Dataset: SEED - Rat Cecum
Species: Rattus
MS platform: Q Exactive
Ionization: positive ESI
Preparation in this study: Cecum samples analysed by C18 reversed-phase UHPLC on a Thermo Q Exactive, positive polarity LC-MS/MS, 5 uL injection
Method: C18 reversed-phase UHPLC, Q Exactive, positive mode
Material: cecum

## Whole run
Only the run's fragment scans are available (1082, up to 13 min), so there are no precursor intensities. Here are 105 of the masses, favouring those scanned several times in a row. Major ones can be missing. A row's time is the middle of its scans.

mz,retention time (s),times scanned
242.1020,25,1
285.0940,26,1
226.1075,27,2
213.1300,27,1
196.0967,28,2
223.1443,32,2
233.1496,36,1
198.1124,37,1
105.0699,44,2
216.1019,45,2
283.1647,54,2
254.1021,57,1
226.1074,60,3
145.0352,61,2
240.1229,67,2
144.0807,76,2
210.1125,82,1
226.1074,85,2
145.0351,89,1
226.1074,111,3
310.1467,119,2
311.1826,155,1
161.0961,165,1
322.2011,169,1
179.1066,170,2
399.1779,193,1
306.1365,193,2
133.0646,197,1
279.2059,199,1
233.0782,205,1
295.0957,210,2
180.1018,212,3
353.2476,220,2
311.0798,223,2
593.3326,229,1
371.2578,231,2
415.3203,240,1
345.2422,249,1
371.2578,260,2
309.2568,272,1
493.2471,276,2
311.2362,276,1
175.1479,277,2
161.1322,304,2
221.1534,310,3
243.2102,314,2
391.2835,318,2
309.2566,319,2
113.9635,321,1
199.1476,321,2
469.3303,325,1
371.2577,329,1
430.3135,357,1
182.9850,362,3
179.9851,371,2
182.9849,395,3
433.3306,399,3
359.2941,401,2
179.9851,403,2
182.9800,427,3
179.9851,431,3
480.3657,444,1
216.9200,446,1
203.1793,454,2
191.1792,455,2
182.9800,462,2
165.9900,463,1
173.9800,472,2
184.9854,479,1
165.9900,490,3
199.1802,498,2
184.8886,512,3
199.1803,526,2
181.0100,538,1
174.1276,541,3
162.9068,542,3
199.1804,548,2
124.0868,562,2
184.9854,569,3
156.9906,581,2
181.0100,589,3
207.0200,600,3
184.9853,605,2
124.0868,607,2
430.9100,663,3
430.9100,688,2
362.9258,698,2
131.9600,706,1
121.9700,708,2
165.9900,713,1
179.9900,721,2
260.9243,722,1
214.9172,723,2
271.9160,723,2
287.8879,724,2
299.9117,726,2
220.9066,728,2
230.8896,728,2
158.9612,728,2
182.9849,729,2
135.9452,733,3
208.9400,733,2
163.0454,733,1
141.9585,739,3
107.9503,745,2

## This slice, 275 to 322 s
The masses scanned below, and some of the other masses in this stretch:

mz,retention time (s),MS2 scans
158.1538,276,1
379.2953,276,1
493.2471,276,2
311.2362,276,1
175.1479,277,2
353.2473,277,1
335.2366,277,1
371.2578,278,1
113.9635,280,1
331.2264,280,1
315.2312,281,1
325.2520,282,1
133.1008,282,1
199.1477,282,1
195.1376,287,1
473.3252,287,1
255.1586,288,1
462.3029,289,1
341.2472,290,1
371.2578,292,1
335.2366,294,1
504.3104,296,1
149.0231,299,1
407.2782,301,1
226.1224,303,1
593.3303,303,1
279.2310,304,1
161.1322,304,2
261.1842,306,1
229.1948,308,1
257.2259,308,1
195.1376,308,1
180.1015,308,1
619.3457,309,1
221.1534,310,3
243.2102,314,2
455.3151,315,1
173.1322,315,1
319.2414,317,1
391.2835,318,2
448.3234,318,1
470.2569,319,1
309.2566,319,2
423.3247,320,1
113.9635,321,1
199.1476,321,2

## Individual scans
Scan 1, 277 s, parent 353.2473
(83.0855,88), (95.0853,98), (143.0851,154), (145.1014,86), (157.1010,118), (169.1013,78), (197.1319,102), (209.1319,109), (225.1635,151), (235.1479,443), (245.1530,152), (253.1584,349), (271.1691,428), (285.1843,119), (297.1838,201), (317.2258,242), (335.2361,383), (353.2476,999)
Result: The ion is C24H33O2+. Likely class: Steroids and steroid derivatives.
Peaks: m/z 83.0855 C6H11+; m/z 95.0853 C7H11+; m/z 143.0851 C11H11+; m/z 145.1014 C11H13+; m/z 157.1010 C12H13+ loss of C12H20O2; m/z 169.1013 C13H13+ loss of C11H20O2; m/z 197.1319 C15H17+ loss of C9H16O2; m/z 209.1319 C16H17+ loss of C8H16O2; m/z 225.1635 C17H21+ loss of C7H12O2; m/z 235.1479 C18H19+ loss of C6H14O2; m/z 245.1530 C16H21O2+ loss of C8H12; m/z 253.1584 C18H21O+ loss of C6H12O; m/z 271.1691 C18H23O2+ loss of C6H10; m/z 285.1843 C19H25O2+ loss of C5H8; m/z 297.1838 C20H25O2+ loss of C4H8; m/z 317.2258 C24H29+ loss of 2 H2O; m/z 335.2361 C24H31O+ loss of H2O; m/z 353.2476 C24H33O2+ (precursor)

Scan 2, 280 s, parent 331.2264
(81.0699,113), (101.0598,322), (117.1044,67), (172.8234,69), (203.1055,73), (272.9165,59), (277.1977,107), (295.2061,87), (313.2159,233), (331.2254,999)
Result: The ion is C21H31O3+.
Peaks: m/z 81.0699 C6H9+; m/z 101.0598 C5H9O2+; m/z 295.2061 C21H27O+ loss of 2 H2O; m/z 313.2159 C21H29O2+ loss of H2O; m/z 331.2254 C21H31O3+ (precursor)
Chance of each structure: CC12CCC(O)CC1=CC=C1C2CCC2(C)C(C(=O)CO)CCC12 as [M+H]+ 17%; Alfadolone, CC12CC(=O)C3C(CCC4CC(O)CCC43C)C1CCC2C(=O)CO as [M+H-H2O]+ 8%; CC12CCC3C(C4CC4C4(O)CC(O)CCC34C)C1C1CC1C2=O as [M+H]+ 6%; not listed 69%

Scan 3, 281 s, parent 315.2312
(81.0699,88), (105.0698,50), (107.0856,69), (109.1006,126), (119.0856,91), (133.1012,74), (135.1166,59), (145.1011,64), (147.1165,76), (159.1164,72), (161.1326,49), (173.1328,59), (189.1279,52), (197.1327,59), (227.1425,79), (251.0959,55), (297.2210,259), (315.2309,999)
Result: The ion is C21H31O2+.
Peaks: m/z 81.0699 C6H9+; m/z 105.0698 C8H9+; m/z 107.0856 C8H11+; m/z 109.1006 C8H13+; m/z 119.0856 C9H11+ loss of C12H20O2; m/z 133.1012 C10H13+ loss of C11H18O2; m/z 135.1166 C10H15+ loss of C11H16O2; m/z 145.1011 C11H13+ loss of C10H18O2; m/z 147.1165 C11H15+ loss of C10H16O2; m/z 159.1164 C12H15+ loss of C9H16O2; m/z 161.1326 C12H17+ loss of C9H14O2; m/z 173.1328 C13H17+ loss of C8H14O2; m/z 189.1279 C13H17O+ loss of C8H14O; m/z 197.1327 C15H17+ loss of C6H14O2; m/z 227.1425 C16H19O+ loss of C5H12O; m/z 297.2210 C21H29O+ loss of H2O; m/z 315.2309 C21H31O2+ (precursor)
Chance of each structure: 5beta-dihydrodeoxycorticosterone, CC12CCC(=O)CC1CCC1C2CCC2(C)C(C(=O)CO)CCC12 as [M+H-H2O]+ 6%; 3alpha,20alpha,21-Trihydroxy-5beta-pregnane-11-one, CC12CC(=O)C3C(CCC4CC(O)CCC43C)C1CCC2C(O)CO as [M+H-2H2O]+ 5%; not listed 89%

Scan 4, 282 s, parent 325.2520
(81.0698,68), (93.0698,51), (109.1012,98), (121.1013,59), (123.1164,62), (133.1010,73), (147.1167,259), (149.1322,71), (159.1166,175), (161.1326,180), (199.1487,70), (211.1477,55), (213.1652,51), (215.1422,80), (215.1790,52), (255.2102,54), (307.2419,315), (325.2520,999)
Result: The ion is C23H33O+.
Peaks: m/z 81.0698 C6H9+; m/z 93.0698 C7H9+; m/z 109.1012 C8H13+; m/z 121.1013 C9H13+; m/z 123.1164 C9H15+; m/z 133.1010 C10H13+ loss of C13H20O; m/z 147.1167 C11H15+ loss of C12H18O; m/z 149.1322 C11H17+ loss of C12H16O; m/z 159.1166 C12H15+ loss of C11H18O; m/z 161.1326 C12H17+ loss of C11H16O; m/z 199.1487 C15H19+ loss of C8H14O; m/z 211.1477 C16H19+ loss of C7H14O; m/z 215.1422 C15H19O+ loss of C8H14; m/z 215.1790 C16H23+ loss of C7H10O; m/z 255.2102 C19H27+ loss of C4H6O; m/z 307.2419 C23H31+ loss of H2O; m/z 325.2520 C23H33O+ (precursor)
Chance of each structure: CC12CCC(O)CC1=CCC1C2CCC2(C)C1CC1CCCC(=O)C12 as [M+H-H2O]+ 6%; CC12CCC(O)CC1CCC1C2CCC23CC4CC4C(=O)C2CCC13 as [M+H-H2O]+ 5%; CC12CCC3C(C(=O)CC4CC(O)CCC43C)C1CCC2CCCC=O as [M+H-2H2O]+ 3%; not listed 86%

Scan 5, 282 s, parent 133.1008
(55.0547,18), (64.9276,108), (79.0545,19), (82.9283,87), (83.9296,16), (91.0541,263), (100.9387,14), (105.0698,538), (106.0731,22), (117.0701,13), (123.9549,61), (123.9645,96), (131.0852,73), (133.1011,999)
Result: The ion is C10H13+.
Peaks: m/z 91.0541 C7H7+ loss of C3H6; m/z 105.0698 C8H9+ loss of C2H4; m/z 133.1011 C10H13+ (precursor)

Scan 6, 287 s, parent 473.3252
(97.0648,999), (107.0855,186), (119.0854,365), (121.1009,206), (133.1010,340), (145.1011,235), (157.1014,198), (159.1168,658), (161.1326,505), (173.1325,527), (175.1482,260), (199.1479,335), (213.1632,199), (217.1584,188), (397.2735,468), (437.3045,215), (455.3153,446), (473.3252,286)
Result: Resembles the [M+H-H2O]+ spectrum of Asiatic Acid (CC1CCC2(C(=O)O)CCC3(C)C(=CCC4C5(C)CC(O)C(O)C(C)(CO)C5CCC43C)C2C1C, m/z 471.3469); the precursor differs by +O -CH2. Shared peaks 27, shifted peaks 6. Ion formula C29H45O5+. The link is tentative.
Peaks: m/z 97.0648 C6H9O+; m/z 107.0855 C8H11+; m/z 119.0854 C9H11+; m/z 121.1009 C9H13+; m/z 133.1010 C10H13+; m/z 145.1011 C11H13+; m/z 157.1014 C12H13+; m/z 159.1168 C12H15+; m/z 161.1326 C12H17+; m/z 173.1325 C13H17+; m/z 175.1482 C13H19+; m/z 199.1479 C15H19+; m/z 213.1632 C16H21+; m/z 217.1584 C15H21O+; m/z 437.3045 C29H41O3+ loss of 2 H2O; m/z 455.3153 C29H43O4+ loss of H2O; m/z 473.3252 C29H45O5+ (precursor)

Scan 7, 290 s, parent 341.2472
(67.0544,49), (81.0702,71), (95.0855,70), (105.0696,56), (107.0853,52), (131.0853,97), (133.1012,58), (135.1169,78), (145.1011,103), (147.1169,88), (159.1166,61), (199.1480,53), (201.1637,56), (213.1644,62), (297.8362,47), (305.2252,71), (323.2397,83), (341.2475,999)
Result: The ion is C23H33O2+. Likely class: Steroids and steroid derivatives.
Peaks: m/z 67.0544 C5H7+; m/z 81.0702 C6H9+; m/z 95.0855 C7H11+; m/z 105.0696 C8H9+; m/z 107.0853 C8H11+; m/z 131.0853 C10H11+; m/z 133.1012 C10H13+; m/z 135.1169 C10H15+; m/z 145.1011 C11H13+ loss of C12H20O2; m/z 147.1169 C11H15+ loss of C12H18O2; m/z 159.1166 C12H15+ loss of C11H18O2; m/z 199.1480 C15H19+ loss of C8H14O2; m/z 201.1637 C15H21+ loss of C8H12O2; m/z 213.1644 C16H21+ loss of C7H12O2; m/z 305.2252 C23H29+ loss of 2 H2O; m/z 341.2475 C23H33O2+ (precursor)

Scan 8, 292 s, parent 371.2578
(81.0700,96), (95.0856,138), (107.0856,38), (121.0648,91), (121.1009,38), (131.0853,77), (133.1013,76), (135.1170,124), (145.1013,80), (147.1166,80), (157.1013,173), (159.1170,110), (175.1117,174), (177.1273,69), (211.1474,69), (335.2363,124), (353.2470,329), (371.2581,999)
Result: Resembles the [M+H-2H2O]+ spectrum of Muricholic acid (CC(CCC(=O)O)C1CCC2C3C(O)C(O)C4CC(O)CCC4(C)C3CCC12C, m/z 373.2737); the precursor differs by -H2. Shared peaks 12, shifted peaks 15. Ion formula C24H35O3+. The scaffold is a hypothesis.
Peaks: m/z 81.0700 C6H9+; m/z 95.0856 C7H11+; m/z 107.0856 C8H11+; m/z 121.0648 C8H9O+; m/z 121.1009 C9H13+; m/z 131.0853 C10H11+; m/z 133.1013 C10H13+; m/z 135.1170 C10H15+; m/z 145.1013 C11H13+; m/z 147.1166 C11H15+; m/z 157.1013 C12H13+; m/z 159.1170 C12H15+; m/z 175.1117 C12H15O+ loss of C12H20O2; m/z 177.1273 C12H17O+ loss of C12H18O2; m/z 211.1474 C16H19+ loss of C8H16O3; m/z 335.2363 C24H31O+ loss of 2 H2O; m/z 353.2470 C24H33O2+ loss of H2O; m/z 371.2581 C24H35O3+ (precursor)

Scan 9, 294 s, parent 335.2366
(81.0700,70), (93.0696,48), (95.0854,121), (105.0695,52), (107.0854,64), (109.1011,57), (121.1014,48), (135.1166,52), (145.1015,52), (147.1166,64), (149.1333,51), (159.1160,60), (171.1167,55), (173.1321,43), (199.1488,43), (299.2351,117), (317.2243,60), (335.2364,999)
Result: The ion is C24H31O+. May be an in-source fragment.
Peaks: m/z 81.0700 C6H9+; m/z 93.0696 C7H9+; m/z 95.0854 C7H11+; m/z 105.0695 C8H9+; m/z 107.0854 C8H11+; m/z 109.1011 C8H13+; m/z 121.1014 C9H13+; m/z 135.1166 C10H15+; m/z 145.1015 C11H13+ loss of C13H18O; m/z 147.1166 C11H15+ loss of C13H16O; m/z 149.1333 C11H17+ loss of C13H14O; m/z 159.1160 C12H15+ loss of C12H16O; m/z 171.1167 C13H15+ loss of C11H16O; m/z 173.1321 C13H17+ loss of C11H14O; m/z 199.1488 C15H19+ loss of C9H12O; m/z 335.2364 C24H31O+ (precursor)

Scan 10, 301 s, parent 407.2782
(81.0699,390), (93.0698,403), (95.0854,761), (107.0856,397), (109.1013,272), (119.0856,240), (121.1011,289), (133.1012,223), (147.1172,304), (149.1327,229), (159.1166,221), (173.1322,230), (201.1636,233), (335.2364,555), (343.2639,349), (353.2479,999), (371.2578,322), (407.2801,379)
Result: Likely formula C24H38O5 ([M+H]+, ion C24H39O5+). Likely class: Steroids and steroid derivatives.
Peaks: m/z 81.0699 C6H9+; m/z 93.0698 C7H9+; m/z 95.0854 C7H11+; m/z 107.0856 C8H11+; m/z 109.1013 C8H13+; m/z 119.0856 C9H11+; m/z 121.1011 C9H13+; m/z 133.1012 C10H13+; m/z 147.1172 C11H15+; m/z 149.1327 C11H17+; m/z 159.1166 C12H15+; m/z 173.1322 C13H17+; m/z 201.1636 C15H21+; m/z 335.2364 C24H31O+; m/z 343.2639 C23H35O2+ loss of CH2O2 + H2O; m/z 353.2479 C24H33O2+ loss of 3 H2O; m/z 371.2578 C24H35O3+ loss of 2 H2O; m/z 407.2801 C24H39O5+ (precursor)
Chance of each structure for C24H38O5 [M+H]+: CC(CCC(=O)O)C1CCC2C3C(=O)C(O)C4CC(O)CCC4(C)C3CCC12C 14%; 3alpha,12beta-Dihydroxy-11-oxo-5beta-cholan-24-oic Acid, CC(CCC(=O)O)C1CCC2C3CCC4CC(O)CCC4(C)C3C(=O)C(O)C12C 6%; 7-Ketodeoxycholic acid, CC(CCC(=O)O)C1CCC2C3C(=O)CC4CC(O)CCC4(C)C3CC(O)C12C 4%; CC(CCC(=O)O)C1CCC2C3CCC4CC(O)CCC4(C)C3CC(=O)OC12C 4%; not listed 72%

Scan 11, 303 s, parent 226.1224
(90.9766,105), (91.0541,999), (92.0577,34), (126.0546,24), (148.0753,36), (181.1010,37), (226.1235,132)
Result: The ion is C15H16NO+.
Peaks: m/z 91.0541 C7H7+ loss of C8H9NO; m/z 226.1235 C15H16NO+ (precursor)

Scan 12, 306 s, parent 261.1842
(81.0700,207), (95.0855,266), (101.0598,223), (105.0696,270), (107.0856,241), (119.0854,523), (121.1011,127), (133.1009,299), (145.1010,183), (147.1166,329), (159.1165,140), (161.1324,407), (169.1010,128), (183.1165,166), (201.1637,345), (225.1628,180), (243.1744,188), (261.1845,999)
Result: The ion is C17H25O2+.
Peaks: m/z 81.0700 C6H9+ loss of C11H16O2; m/z 95.0855 C7H11+ loss of C10H14O2; m/z 101.0598 C5H9O2+ loss of C12H16; m/z 105.0696 C8H9+ loss of C9H16O2; m/z 107.0856 C8H11+ loss of C9H14O2; m/z 119.0854 C9H11+ loss of C8H14O2; m/z 121.1011 C9H13+ loss of C8H12O2; m/z 133.1009 C10H13+ loss of C7H12O2; m/z 145.1010 C11H13+ loss of C6H12O2; m/z 147.1166 C11H15+ loss of C6H10O2; m/z 159.1165 C12H15+ loss of C5H10O2; m/z 161.1324 C12H17+ loss of C5H8O2; m/z 183.1165 C14H15+; m/z 201.1637 C15H21+ loss of C2H4O2; m/z 225.1628 C17H21+ loss of 2 H2O; m/z 243.1744 C17H23O+ loss of H2O; m/z 261.1845 C17H25O2+ (precursor)

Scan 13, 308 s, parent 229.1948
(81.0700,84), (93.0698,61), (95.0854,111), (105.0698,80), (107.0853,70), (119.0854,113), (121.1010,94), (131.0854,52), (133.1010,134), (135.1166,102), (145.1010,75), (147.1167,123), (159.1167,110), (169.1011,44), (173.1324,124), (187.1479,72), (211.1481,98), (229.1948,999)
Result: The ion is C17H25+.
Peaks: m/z 81.0700 C6H9+ loss of C11H16; m/z 93.0698 C7H9+ loss of C10H16; m/z 95.0854 C7H11+ loss of C10H14; m/z 105.0698 C8H9+ loss of C9H16; m/z 107.0853 C8H11+ loss of C9H14; m/z 119.0854 C9H11+ loss of C8H14; m/z 121.1010 C9H13+ loss of C8H12; m/z 131.0854 C10H11+ loss of C7H14; m/z 133.1010 C10H13+ loss of C7H12; m/z 135.1166 C10H15+ loss of C7H10; m/z 145.1010 C11H13+ loss of C6H12; m/z 147.1167 C11H15+ loss of C6H10; m/z 159.1167 C12H15+ loss of C5H10; m/z 173.1324 C13H17+ loss of C4H8; m/z 187.1479 C14H19+ loss of C3H6; m/z 229.1948 C17H25+ (precursor)

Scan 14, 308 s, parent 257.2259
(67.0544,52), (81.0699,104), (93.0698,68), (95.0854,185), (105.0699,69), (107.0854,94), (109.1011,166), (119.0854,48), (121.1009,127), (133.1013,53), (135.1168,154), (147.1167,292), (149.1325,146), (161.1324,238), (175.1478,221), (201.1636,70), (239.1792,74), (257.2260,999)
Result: The ion is C19H29+. Likely class: Steroids and steroid derivatives.
Peaks: m/z 67.0544 C5H7+ loss of C14H22; m/z 81.0699 C6H9+ loss of C13H20; m/z 93.0698 C7H9+ loss of C12H20; m/z 95.0854 C7H11+ loss of C12H18; m/z 105.0699 C8H9+ loss of C11H20; m/z 107.0854 C8H11+ loss of C11H18; m/z 109.1011 C8H13+ loss of C11H16; m/z 119.0854 C9H11+ loss of C10H18; m/z 121.1009 C9H13+ loss of C10H16; m/z 133.1013 C10H13+ loss of C9H16; m/z 135.1168 C10H15+ loss of C9H14; m/z 147.1167 C11H15+ loss of C8H14; m/z 149.1325 C11H17+ loss of C8H12; m/z 161.1324 C12H17+ loss of C7H12; m/z 175.1478 C13H19+ loss of C6H10; m/z 201.1636 C15H21+ loss of C4H8; m/z 257.2260 C19H29+ (precursor)
Chance of each structure: Androstane-3,17-diol, CC12CCC3C(CCC4CC(O)CCC43C)C1CCC2O as [M+H-2H2O]+ 14%; CC12CCCC1C1CC=C3CC(O)CCC3(C)C1CC2 as [M+H-H2O]+ 9%; CC12CCCC=C1CCC1C2CCC2(C)C(O)CCC12 as [M+H-H2O]+ 9%; not listed 68%

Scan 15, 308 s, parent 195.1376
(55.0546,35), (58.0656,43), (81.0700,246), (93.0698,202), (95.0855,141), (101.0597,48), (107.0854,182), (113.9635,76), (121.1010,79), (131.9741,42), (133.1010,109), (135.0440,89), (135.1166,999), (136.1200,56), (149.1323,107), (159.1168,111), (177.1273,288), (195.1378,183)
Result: The ion is C12H19O2+. Likely class: Lactones.
Peaks: m/z 81.0700 C6H9+ loss of C6H10O2; m/z 93.0698 C7H9+ loss of C5H10O2; m/z 95.0855 C7H11+ loss of C5H8O2; m/z 101.0597 C5H9O2+ loss of C7H10; m/z 107.0854 C8H11+ loss of C4H8O2; m/z 121.1010 C9H13+ loss of C3H6O2; m/z 133.1010 C10H13+ loss of C2H6O2; m/z 135.1166 C10H15+ loss of C2H4O2; m/z 149.1323 C11H17+ loss of CH2O2; m/z 159.1168 C12H15+ loss of 2 H2O; m/z 177.1273 C12H17O+ loss of H2O; m/z 195.1378 C12H19O2+ (precursor)

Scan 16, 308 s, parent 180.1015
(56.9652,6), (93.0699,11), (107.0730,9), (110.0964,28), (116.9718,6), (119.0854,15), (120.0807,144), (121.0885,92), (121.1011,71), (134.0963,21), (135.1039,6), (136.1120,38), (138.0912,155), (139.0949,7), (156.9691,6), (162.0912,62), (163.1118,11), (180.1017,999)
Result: The ion is C10H14NO2+.
Peaks: m/z 93.0699 C7H9+ loss of C3H5NO2; m/z 110.0964 C7H12N+ loss of C3H2O2; m/z 119.0854 C9H11+ loss of CH3NO2; m/z 120.0807 C8H10N+ loss of C2H4O2; m/z 121.0885 C8H11N+•; m/z 121.1011 C9H13+ loss of CHNO2; m/z 134.0963 C9H12N+ loss of CH2O2; m/z 136.1120 C9H14N+ loss of CO2; m/z 138.0912 C8H12NO+ loss of C2H2O; m/z 162.0912 C10H12NO+ loss of H2O; m/z 180.1017 C10H14NO2+ (precursor)

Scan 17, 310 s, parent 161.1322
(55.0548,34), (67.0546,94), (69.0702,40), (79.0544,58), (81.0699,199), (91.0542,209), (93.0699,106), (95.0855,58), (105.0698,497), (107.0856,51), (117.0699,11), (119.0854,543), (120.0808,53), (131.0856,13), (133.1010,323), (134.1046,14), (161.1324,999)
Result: The ion is C12H17+.
Peaks: m/z 55.0548 C4H7+ loss of C8H10; m/z 67.0546 C5H7+ loss of C7H10; m/z 69.0702 C5H9+ loss of C7H8; m/z 79.0544 C6H7+ loss of C6H10; m/z 81.0699 C6H9+ loss of C6H8; m/z 91.0542 C7H7+ loss of C5H10; m/z 93.0699 C7H9+ loss of C5H8; m/z 95.0855 C7H11+ loss of C5H6; m/z 105.0698 C8H9+ loss of C4H8; m/z 107.0856 C8H11+ loss of C4H6; m/z 119.0854 C9H11+ loss of C3H6; m/z 133.1010 C10H13+ loss of C2H4; m/z 161.1324 C12H17+ (precursor)

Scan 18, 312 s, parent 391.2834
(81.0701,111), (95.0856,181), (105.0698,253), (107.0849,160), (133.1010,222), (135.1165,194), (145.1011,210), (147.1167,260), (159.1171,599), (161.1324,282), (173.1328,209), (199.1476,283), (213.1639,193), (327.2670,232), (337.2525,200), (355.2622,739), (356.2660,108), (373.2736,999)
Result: The ion is C24H39O4+. Likely class: Steroids and steroid derivatives.
Peaks: m/z 81.0701 C6H9+; m/z 95.0856 C7H11+; m/z 105.0698 C8H9+; m/z 107.0849 C8H11+; m/z 133.1010 C10H13+; m/z 135.1165 C10H15+; m/z 145.1011 C11H13+; m/z 147.1167 C11H15+; m/z 159.1171 C12H15+; m/z 161.1324 C12H17+; m/z 173.1328 C13H17+; m/z 199.1476 C15H19+ loss of C9H20O4; m/z 213.1639 C16H21+ loss of C8H18O4; m/z 327.2670 C23H35O+ loss of CH2O2 + H2O; m/z 337.2525 C24H33O+ loss of 3 H2O; m/z 355.2622 C24H35O2+ loss of 2 H2O; m/z 373.2736 C24H37O3+ loss of H2O

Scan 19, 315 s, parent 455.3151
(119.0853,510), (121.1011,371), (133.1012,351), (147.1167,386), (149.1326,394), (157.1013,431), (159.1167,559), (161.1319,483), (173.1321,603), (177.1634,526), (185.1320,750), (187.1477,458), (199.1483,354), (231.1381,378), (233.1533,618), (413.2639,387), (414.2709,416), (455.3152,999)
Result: Level 3: related to the [M+H-H2O]+ ion of Asiatic Acid, CC1CCC2(C(=O)O)CCC3(C)C(=CCC4C5(C)CC(O)C(O)C(C)(CO)C5CCC43C)C2C1C, with -CH4 (-16.0313 Da). 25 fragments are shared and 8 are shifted. Ion formula C29H43O4+. The formula is firmer than the structure.
Peaks: m/z 119.0853 C9H11+; m/z 121.1011 C9H13+; m/z 133.1012 C10H13+; m/z 147.1167 C11H15+; m/z 149.1326 C11H17+; m/z 157.1013 C12H13+; m/z 159.1167 C12H15+; m/z 161.1319 C12H17+; m/z 173.1321 C13H17+; m/z 177.1634 C13H21+; m/z 185.1320 C14H17+; m/z 187.1477 C14H19+; m/z 199.1483 C15H19+; m/z 231.1381 C15H19O2+; m/z 455.3152 C29H43O4+ (precursor)

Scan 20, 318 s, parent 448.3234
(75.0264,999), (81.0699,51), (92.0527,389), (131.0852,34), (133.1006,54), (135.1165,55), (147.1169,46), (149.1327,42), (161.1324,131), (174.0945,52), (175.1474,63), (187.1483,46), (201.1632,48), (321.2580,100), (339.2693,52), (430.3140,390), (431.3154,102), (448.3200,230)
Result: Best ion formula, uncertain: C27H46NO2S+.
Peaks: m/z 75.0264 C3H7S+; m/z 81.0699 C6H9+; m/z 92.0527 C3H10NS+; m/z 133.1006 C10H13+; m/z 135.1165 C10H15+; m/z 147.1169 C11H15+; m/z 149.1327 C11H17+; m/z 161.1324 C12H17+; m/z 174.0945 C8H16NOS+; m/z 175.1474 C13H19+; m/z 187.1483 C14H19+; m/z 201.1632 C15H21+; m/z 321.2580 C24H33+; m/z 430.3140 C27H44NOS+ loss of H2O; m/z 448.3200 C27H46NO2S+ (precursor)
Chance of each structure for C27H47NO3S [M+H-H2O]+: CSCCNC(=O)CCC(C)C1CCC2C3C(O)CC4CC(O)CCC4(C)C3CCC12C 41%; CSCCNC(=O)CCC(C)C1CCC2C3CCC4CC(O)CCC4(C)C3CC(O)C12C 5%; not listed 54%

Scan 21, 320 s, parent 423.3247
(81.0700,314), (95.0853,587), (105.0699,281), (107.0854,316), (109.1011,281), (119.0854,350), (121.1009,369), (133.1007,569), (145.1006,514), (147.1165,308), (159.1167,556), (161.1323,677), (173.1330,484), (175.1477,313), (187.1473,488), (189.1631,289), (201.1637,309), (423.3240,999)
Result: The ion is C29H43O2+.
Peaks: m/z 81.0700 C6H9+; m/z 95.0853 C7H11+; m/z 105.0699 C8H9+; m/z 107.0854 C8H11+; m/z 109.1011 C8H13+; m/z 119.0854 C9H11+; m/z 121.1009 C9H13+; m/z 133.1007 C10H13+; m/z 145.1006 C11H13+; m/z 147.1165 C11H15+; m/z 159.1167 C12H15+; m/z 161.1323 C12H17+; m/z 173.1330 C13H17+; m/z 175.1477 C13H19+; m/z 187.1473 C14H19+; m/z 189.1631 C14H21+; m/z 201.1637 C15H21+; m/z 423.3240 C29H43O2+ (precursor)

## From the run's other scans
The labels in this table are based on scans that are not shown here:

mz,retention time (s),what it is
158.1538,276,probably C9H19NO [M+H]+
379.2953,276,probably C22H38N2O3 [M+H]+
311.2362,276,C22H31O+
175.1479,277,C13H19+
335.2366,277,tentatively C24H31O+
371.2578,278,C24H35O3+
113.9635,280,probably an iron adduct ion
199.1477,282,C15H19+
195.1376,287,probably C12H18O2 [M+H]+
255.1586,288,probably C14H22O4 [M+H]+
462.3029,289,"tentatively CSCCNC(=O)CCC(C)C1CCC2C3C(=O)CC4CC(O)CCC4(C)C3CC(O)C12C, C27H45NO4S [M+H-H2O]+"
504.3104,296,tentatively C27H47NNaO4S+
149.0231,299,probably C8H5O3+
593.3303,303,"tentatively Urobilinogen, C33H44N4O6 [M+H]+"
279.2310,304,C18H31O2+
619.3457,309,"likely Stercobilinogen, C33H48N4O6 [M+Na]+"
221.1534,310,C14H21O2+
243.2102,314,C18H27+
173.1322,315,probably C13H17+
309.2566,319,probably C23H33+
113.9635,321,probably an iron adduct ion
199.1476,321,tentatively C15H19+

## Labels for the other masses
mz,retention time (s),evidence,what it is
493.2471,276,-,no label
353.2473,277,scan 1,C24H33O2+
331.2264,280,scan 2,C21H31O3+
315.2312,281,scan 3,C21H31O2+
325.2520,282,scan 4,C23H33O+
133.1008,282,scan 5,C10H13+
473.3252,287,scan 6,C29H45O5+
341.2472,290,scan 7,C23H33O2+
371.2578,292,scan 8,C24H35O3+
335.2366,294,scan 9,C24H31O+
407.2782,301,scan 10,probably C24H38O5 [M+H]+
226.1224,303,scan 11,C15H16NO+
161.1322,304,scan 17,C12H17+
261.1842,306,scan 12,C17H25O2+
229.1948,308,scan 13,C17H25+
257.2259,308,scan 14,C19H29+
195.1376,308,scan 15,C12H19O2+
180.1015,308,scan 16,C10H14NO2+
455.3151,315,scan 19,C29H43O4+
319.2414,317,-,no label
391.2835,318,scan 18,C24H39O4+
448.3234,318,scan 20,tentatively C27H46NO2S+
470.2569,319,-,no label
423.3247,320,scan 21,C29H43O2+